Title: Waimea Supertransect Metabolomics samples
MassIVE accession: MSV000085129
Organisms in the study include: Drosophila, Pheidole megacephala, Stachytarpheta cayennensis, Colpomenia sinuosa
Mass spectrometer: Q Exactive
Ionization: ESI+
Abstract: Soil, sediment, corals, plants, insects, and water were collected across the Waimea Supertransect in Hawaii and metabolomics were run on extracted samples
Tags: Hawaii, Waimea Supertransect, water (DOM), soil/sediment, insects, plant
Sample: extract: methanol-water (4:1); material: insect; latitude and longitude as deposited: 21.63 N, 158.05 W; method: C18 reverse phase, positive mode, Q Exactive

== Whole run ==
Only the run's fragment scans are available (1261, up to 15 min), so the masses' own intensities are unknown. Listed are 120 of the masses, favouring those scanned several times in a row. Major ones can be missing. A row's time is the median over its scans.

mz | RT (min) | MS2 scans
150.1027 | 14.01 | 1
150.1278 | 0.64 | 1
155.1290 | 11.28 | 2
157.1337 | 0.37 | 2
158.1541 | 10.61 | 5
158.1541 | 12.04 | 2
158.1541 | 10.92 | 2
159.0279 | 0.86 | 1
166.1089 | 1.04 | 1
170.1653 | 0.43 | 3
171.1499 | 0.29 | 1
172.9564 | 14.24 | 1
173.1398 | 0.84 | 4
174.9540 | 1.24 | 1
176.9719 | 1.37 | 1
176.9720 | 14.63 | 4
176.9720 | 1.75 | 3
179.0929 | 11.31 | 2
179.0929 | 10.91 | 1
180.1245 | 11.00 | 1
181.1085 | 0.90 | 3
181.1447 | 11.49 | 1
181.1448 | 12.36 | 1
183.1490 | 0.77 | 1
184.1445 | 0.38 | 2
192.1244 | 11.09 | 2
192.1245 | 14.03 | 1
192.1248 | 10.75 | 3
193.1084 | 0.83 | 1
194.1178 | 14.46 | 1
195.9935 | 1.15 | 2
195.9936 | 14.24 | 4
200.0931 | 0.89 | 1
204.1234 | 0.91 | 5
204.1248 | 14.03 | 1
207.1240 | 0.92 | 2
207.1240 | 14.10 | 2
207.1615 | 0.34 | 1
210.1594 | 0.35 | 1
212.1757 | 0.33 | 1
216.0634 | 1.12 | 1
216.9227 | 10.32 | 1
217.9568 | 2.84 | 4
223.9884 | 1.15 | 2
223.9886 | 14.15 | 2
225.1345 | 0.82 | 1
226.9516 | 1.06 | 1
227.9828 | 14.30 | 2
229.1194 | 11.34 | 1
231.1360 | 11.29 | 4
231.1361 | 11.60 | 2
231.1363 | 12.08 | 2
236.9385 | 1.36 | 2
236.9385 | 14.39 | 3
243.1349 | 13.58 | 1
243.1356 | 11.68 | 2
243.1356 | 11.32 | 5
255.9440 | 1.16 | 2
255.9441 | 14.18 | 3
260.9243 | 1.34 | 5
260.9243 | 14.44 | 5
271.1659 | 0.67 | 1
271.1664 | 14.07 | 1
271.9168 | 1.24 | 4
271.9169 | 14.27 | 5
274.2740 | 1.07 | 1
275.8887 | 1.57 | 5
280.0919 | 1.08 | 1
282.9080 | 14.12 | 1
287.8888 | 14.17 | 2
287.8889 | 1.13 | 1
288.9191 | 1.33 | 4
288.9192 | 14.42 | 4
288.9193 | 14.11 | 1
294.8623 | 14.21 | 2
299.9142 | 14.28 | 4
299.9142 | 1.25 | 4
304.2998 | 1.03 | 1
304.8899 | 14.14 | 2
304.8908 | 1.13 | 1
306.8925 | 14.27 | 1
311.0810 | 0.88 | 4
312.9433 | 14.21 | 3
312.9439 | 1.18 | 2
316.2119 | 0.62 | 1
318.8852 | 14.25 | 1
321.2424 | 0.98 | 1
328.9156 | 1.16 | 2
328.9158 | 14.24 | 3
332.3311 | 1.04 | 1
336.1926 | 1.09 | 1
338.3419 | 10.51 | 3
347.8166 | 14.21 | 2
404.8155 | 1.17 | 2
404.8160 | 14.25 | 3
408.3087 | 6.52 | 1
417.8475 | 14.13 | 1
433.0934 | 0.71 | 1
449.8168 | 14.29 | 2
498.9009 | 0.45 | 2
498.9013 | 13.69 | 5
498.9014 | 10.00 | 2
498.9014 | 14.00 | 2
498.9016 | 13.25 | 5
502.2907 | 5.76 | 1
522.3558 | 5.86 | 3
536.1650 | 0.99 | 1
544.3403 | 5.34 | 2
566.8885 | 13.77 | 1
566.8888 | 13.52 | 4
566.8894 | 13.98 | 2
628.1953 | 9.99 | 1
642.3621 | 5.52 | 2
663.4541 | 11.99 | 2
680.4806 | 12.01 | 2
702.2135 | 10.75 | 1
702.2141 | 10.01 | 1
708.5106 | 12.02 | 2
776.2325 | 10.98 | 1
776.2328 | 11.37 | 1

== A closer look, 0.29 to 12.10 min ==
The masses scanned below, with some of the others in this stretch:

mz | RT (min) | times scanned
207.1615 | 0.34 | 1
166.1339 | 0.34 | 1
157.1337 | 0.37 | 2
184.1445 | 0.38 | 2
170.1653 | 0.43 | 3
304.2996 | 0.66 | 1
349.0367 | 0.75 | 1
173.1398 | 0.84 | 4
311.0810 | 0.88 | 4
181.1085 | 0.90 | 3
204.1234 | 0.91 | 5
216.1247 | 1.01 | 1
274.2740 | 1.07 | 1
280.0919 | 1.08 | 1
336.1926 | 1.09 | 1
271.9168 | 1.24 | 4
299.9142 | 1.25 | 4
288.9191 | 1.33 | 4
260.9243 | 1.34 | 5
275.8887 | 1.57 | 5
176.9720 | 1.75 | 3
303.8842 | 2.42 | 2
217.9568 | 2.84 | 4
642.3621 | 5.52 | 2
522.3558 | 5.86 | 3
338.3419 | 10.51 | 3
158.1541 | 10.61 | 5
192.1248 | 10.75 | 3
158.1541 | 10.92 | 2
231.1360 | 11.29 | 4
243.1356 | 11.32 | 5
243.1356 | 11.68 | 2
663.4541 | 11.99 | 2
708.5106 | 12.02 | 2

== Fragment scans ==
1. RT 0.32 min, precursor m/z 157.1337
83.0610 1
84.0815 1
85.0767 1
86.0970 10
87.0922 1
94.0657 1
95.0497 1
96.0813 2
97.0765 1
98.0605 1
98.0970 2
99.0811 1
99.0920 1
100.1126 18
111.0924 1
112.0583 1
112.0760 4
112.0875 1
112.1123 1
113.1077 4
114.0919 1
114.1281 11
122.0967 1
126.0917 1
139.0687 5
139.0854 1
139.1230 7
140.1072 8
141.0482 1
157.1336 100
C8H17N2O+; most likely C8H16N2O as [M+H]+. No structure assigned.
Fragment ions: 83.0610: C4H7N2+ (loss of C4H10O); 84.0815: C5H10N+ (loss of C3H7NO); 85.0767: C4H9N2+ (loss of C4H8O); 86.0970: C5H12N+ (loss of C3H5NO); 87.0922: C4H11N2+ (loss of C4H6O); 96.0813: C6H10N+ (loss of C2H7NO); 97.0765: C5H9N2+ (loss of C3H8O); 98.0605: C5H8NO+ (loss of C3H9N); 98.0970: C6H12N+ (loss of C2H5NO); 99.0811: C6H11O+ (loss of C2H6N2); 100.1126: C6H14N+ (loss of C2H3NO); 111.0924: C6H11N2+ (loss of C2H6O); 112.0760: C6H10NO+ (loss of C2H7N); 112.1123: C7H14N+ (loss of CH3NO); 113.1077: C6H13N2+ (loss of C2H4O); 114.0919: C6H12NO+ (loss of C2H5N); 114.1281: C7H16N+ (loss of HNCO); 122.0967: C8H12N+ (loss of H2O + NH3); 139.1230: C8H15N2+ (loss of H2O); 140.1072: C8H14NO+ (loss of NH3); 157.1336: C8H17N2O+ (precursor)

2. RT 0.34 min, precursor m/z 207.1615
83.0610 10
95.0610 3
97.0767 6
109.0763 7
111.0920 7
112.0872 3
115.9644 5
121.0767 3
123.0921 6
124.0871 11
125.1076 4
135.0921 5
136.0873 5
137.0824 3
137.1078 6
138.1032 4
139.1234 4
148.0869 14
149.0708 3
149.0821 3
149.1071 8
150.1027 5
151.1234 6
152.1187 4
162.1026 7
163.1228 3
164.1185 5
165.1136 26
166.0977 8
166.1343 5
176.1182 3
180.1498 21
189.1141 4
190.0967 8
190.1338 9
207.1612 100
Best ion formula, uncertain: C11H19N4+. Another ion of the same compound would help confirm this.
Fragment ions: 83.0610: C4H7N2+; 95.0610: C5H7N2+; 97.0767: C5H9N2+; 109.0763: C6H9N2+ (loss of C5H10N2); 111.0920: C6H11N2+ (loss of C5H8N2); 112.0872: C5H10N3+ (loss of C6H9N); 121.0767: C7H9N2+ (loss of C4H10N2); 123.0921: C7H11N2+ (loss of C4H8N2); 124.0871: C6H10N3+ (loss of C5H9N); 125.1076: C7H13N2+ (loss of C4H6N2); 135.0921: C8H11N2+ (loss of C3H8N2); 136.0873: C7H10N3+ (loss of C4H9N); 137.0824: C6H9N4+ (loss of C5H10); 137.1078: C8H13N2+ (loss of C3H6N2); 138.1032: C7H12N3+ (loss of C4H7N); 139.1234: C8H15N2+ (loss of C3H4N2); 148.0869: C8H10N3+ (loss of C3H9N); 149.0821: C7H9N4+ (loss of C4H10); 149.1071: C9H13N2+ (loss of C2H6N2); 150.1027: C8H12N3+ (loss of C3H7N); 151.1234: C9H15N2+ (loss of C2H4N2); 152.1187: C8H14N3+ (loss of C3H5N); 162.1026: C9H12N3+ (loss of C2H7N); 163.1228: C10H15N2+ (loss of CH4N2); 164.1185: C9H14N3+ (loss of C2H5N); 165.1136: C8H13N4+ (loss of C3H6); 166.1343: C9H16N3+ (loss of C2H3N); 176.1182: C10H14N3+ (loss of CH5N); 180.1498: C10H18N3+ (loss of HCN); 190.1338: C11H16N3+ (loss of NH3); 207.1612: C11H19N4+ (precursor)

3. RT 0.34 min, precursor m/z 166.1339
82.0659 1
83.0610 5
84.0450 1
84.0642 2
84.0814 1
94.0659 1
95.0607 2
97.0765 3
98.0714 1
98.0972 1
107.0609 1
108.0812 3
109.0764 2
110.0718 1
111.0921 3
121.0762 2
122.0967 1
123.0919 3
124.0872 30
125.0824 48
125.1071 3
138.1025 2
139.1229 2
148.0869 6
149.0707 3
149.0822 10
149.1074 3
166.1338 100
C9H16N3+; most likely C9H15N3 as [M+H]+. No structure assigned.

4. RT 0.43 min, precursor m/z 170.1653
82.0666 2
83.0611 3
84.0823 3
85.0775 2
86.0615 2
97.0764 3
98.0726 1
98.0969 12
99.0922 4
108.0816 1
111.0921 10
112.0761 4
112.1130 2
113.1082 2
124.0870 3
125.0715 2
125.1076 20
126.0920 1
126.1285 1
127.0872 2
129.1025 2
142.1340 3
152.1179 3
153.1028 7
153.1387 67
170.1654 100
Ion formula C9H20N3+; adduct and structure open.
Fragment ions: 83.0611: C4H7N2+ (loss of C5H13N); 97.0764: C5H9N2+ (loss of C4H11N); 98.0969: C6H12N+ (loss of C3H8N2); 99.0922: C5H11N2+ (loss of C4H9N); 111.0921: C6H11N2+ (loss of C3H9N); 125.1076: C7H13N2+ (loss of C2H7N); 142.1340: C7H16N3+ (loss of C2H4); 153.1387: C9H17N2+ (loss of NH3); 170.1654: C9H20N3+ (precursor)

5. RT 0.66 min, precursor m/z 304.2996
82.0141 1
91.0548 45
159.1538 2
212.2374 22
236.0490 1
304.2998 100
Ion formula C21H38N+; adduct and structure open. Class: Benzene and substituted derivatives.
Fragment ions: 91.0548: C7H7+; 212.2374: C14H30N+ (loss of C7H8); 304.2998: C21H38N+ (precursor)

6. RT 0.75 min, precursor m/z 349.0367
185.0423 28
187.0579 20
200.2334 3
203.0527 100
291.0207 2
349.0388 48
Likely Sulfadimethoxine, COc1cc(NS(=O)(=O)c2ccc(N)cc2)nc(OC)n1 (C12H14N4O4S, [M+K]+). Another ion of the same compound would help confirm this.
Fragment ions: 203.0527: C10H9N3S+•; 349.0388: C12H14KN4O4S+ (precursor)

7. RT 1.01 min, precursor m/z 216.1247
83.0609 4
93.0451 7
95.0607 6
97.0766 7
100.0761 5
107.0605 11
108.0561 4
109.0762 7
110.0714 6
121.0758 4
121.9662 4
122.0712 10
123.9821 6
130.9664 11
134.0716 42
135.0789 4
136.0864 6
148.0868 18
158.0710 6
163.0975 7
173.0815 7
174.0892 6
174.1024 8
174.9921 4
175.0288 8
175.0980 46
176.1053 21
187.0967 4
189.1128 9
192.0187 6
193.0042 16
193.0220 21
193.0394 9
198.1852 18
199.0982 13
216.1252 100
Best ion formula, uncertain: C11H14N5+. This spectrum alone may not be enough to confirm it.
Fragment ions: 83.0609: C4H7N2+; 93.0451: C5H5N2+; 95.0607: C5H7N2+; 97.0766: C5H9N2+; 107.0605: C6H7N2+; 108.0561: C5H6N3+; 109.0762: C6H9N2+; 110.0714: C5H8N3+; 121.0758: C7H9N2+ (loss of C4H5N3); 122.0712: C6H8N3+ (loss of C5H6N2); 134.0716: C7H8N3+ (loss of C4H6N2); 148.0868: C8H10N3+ (loss of C3H4N2); 158.0710: C9H8N3+ (loss of C2H6N2); 174.1024: C10H12N3+ (loss of CH2N2); 175.0980: C9H11N4+ (loss of C2H3N); 199.0982: C11H11N4+ (loss of NH3); 216.1252: C11H14N5+ (precursor)

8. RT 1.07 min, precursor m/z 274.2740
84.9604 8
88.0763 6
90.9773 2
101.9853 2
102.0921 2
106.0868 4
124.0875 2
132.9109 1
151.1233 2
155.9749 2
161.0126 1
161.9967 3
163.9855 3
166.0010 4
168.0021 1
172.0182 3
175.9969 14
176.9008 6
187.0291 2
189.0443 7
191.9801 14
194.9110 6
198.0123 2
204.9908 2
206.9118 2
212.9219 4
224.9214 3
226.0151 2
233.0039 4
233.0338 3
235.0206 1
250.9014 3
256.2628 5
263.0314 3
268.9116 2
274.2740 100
Best ion formula, uncertain: C16H36NO2+.

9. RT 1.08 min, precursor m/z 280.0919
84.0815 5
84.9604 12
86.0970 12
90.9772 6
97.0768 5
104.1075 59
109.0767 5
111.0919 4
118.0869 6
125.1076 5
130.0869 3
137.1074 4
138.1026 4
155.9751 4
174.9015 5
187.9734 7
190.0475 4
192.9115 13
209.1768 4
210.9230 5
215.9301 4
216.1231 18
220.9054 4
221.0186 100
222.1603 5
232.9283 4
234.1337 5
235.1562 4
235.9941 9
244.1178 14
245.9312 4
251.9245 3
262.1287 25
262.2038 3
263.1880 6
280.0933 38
Likely Glycero-3-phosphocholine, C[N+](C)(C)CCOP(=O)([O-])OCC(O)CO (C8H20NO6P, [M+Na]+).
Fragment ions: 84.0815: C5H10N+; 86.0970: C5H12N+; 104.1075: C5H14NO+ choline; 118.0869: C5H12NO2+; 221.0186: C5H11NaO6P+ (loss of C3H9N); 280.0933: C8H20NNaO6P+ (precursor)
Possible structures for C8H20NO6P [M+Na]+ (probability): Glycero-3-phosphocholine, C[N+](C)(C)CCOP(=O)([O-])OCC(O)CO 0.89; none of these 0.11

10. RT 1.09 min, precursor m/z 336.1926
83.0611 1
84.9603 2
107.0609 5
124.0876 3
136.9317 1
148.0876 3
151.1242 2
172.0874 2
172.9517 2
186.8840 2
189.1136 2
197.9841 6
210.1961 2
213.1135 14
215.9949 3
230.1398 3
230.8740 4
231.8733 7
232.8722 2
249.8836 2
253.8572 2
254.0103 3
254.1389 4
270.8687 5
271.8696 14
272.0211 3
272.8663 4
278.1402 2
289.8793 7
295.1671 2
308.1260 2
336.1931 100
Fragments with one fitting formula: 172.0874 C10H10N3+, 151.1242 C9H15N2+, 148.0876 C8H10N3+, 124.0876 C6H10N3+, 107.0609 C6H7N2+, 83.0611 C4H7N2+. No confident formula. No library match.

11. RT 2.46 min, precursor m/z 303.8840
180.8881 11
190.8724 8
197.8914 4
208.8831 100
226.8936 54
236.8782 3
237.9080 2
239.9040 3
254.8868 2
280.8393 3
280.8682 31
Likely inorganic or metal-containing ion.

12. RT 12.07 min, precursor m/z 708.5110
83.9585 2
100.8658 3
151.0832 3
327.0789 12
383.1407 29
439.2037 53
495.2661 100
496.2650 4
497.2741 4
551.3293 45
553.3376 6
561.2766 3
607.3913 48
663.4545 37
Precursor loses C2H7N to 663.4545. Candidate ion formulas, none certain: C46H66N3O3+ 0.22. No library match.

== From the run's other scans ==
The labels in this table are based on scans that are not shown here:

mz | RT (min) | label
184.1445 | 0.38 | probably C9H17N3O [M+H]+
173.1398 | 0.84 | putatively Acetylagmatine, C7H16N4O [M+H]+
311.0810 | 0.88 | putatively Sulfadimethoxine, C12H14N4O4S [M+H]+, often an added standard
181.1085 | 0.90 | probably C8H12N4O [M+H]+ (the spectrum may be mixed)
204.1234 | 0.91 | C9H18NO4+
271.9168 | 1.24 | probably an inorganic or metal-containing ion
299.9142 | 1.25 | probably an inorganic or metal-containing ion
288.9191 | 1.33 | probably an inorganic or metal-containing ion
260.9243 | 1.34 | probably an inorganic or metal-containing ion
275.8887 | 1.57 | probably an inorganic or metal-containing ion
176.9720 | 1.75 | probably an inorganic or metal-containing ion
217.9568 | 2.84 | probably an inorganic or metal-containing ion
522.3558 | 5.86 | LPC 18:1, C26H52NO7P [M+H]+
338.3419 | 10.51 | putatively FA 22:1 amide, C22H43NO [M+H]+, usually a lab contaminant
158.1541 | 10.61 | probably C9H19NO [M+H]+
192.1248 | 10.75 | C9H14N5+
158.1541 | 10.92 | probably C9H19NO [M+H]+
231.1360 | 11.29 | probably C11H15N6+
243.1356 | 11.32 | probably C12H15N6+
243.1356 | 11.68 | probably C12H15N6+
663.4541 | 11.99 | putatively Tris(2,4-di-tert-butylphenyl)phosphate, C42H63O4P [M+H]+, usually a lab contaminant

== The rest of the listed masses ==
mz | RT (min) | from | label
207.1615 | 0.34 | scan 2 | tentatively C11H19N4+
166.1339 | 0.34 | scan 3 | probably C9H15N3 [M+H]+
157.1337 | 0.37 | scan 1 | probably C8H16N2O [M+H]+
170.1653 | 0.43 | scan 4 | C9H20N3+
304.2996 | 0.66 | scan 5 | C21H38N+
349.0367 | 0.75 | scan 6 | likely Sulfadimethoxine, C12H14N4O4S [M+K]+, often an added standard
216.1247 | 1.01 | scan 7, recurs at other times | tentatively C11H14N5+ (perhaps background, or a peak's tail)
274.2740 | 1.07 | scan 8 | tentatively C16H36NO2+
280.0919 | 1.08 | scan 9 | likely Glycero-3-phosphocholine, C8H20NO6P [M+Na]+
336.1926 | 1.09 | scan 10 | unknown
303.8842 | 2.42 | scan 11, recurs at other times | probably an inorganic or metal-containing ion (perhaps background, or a peak's tail)
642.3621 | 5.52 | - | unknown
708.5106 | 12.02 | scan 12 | unknown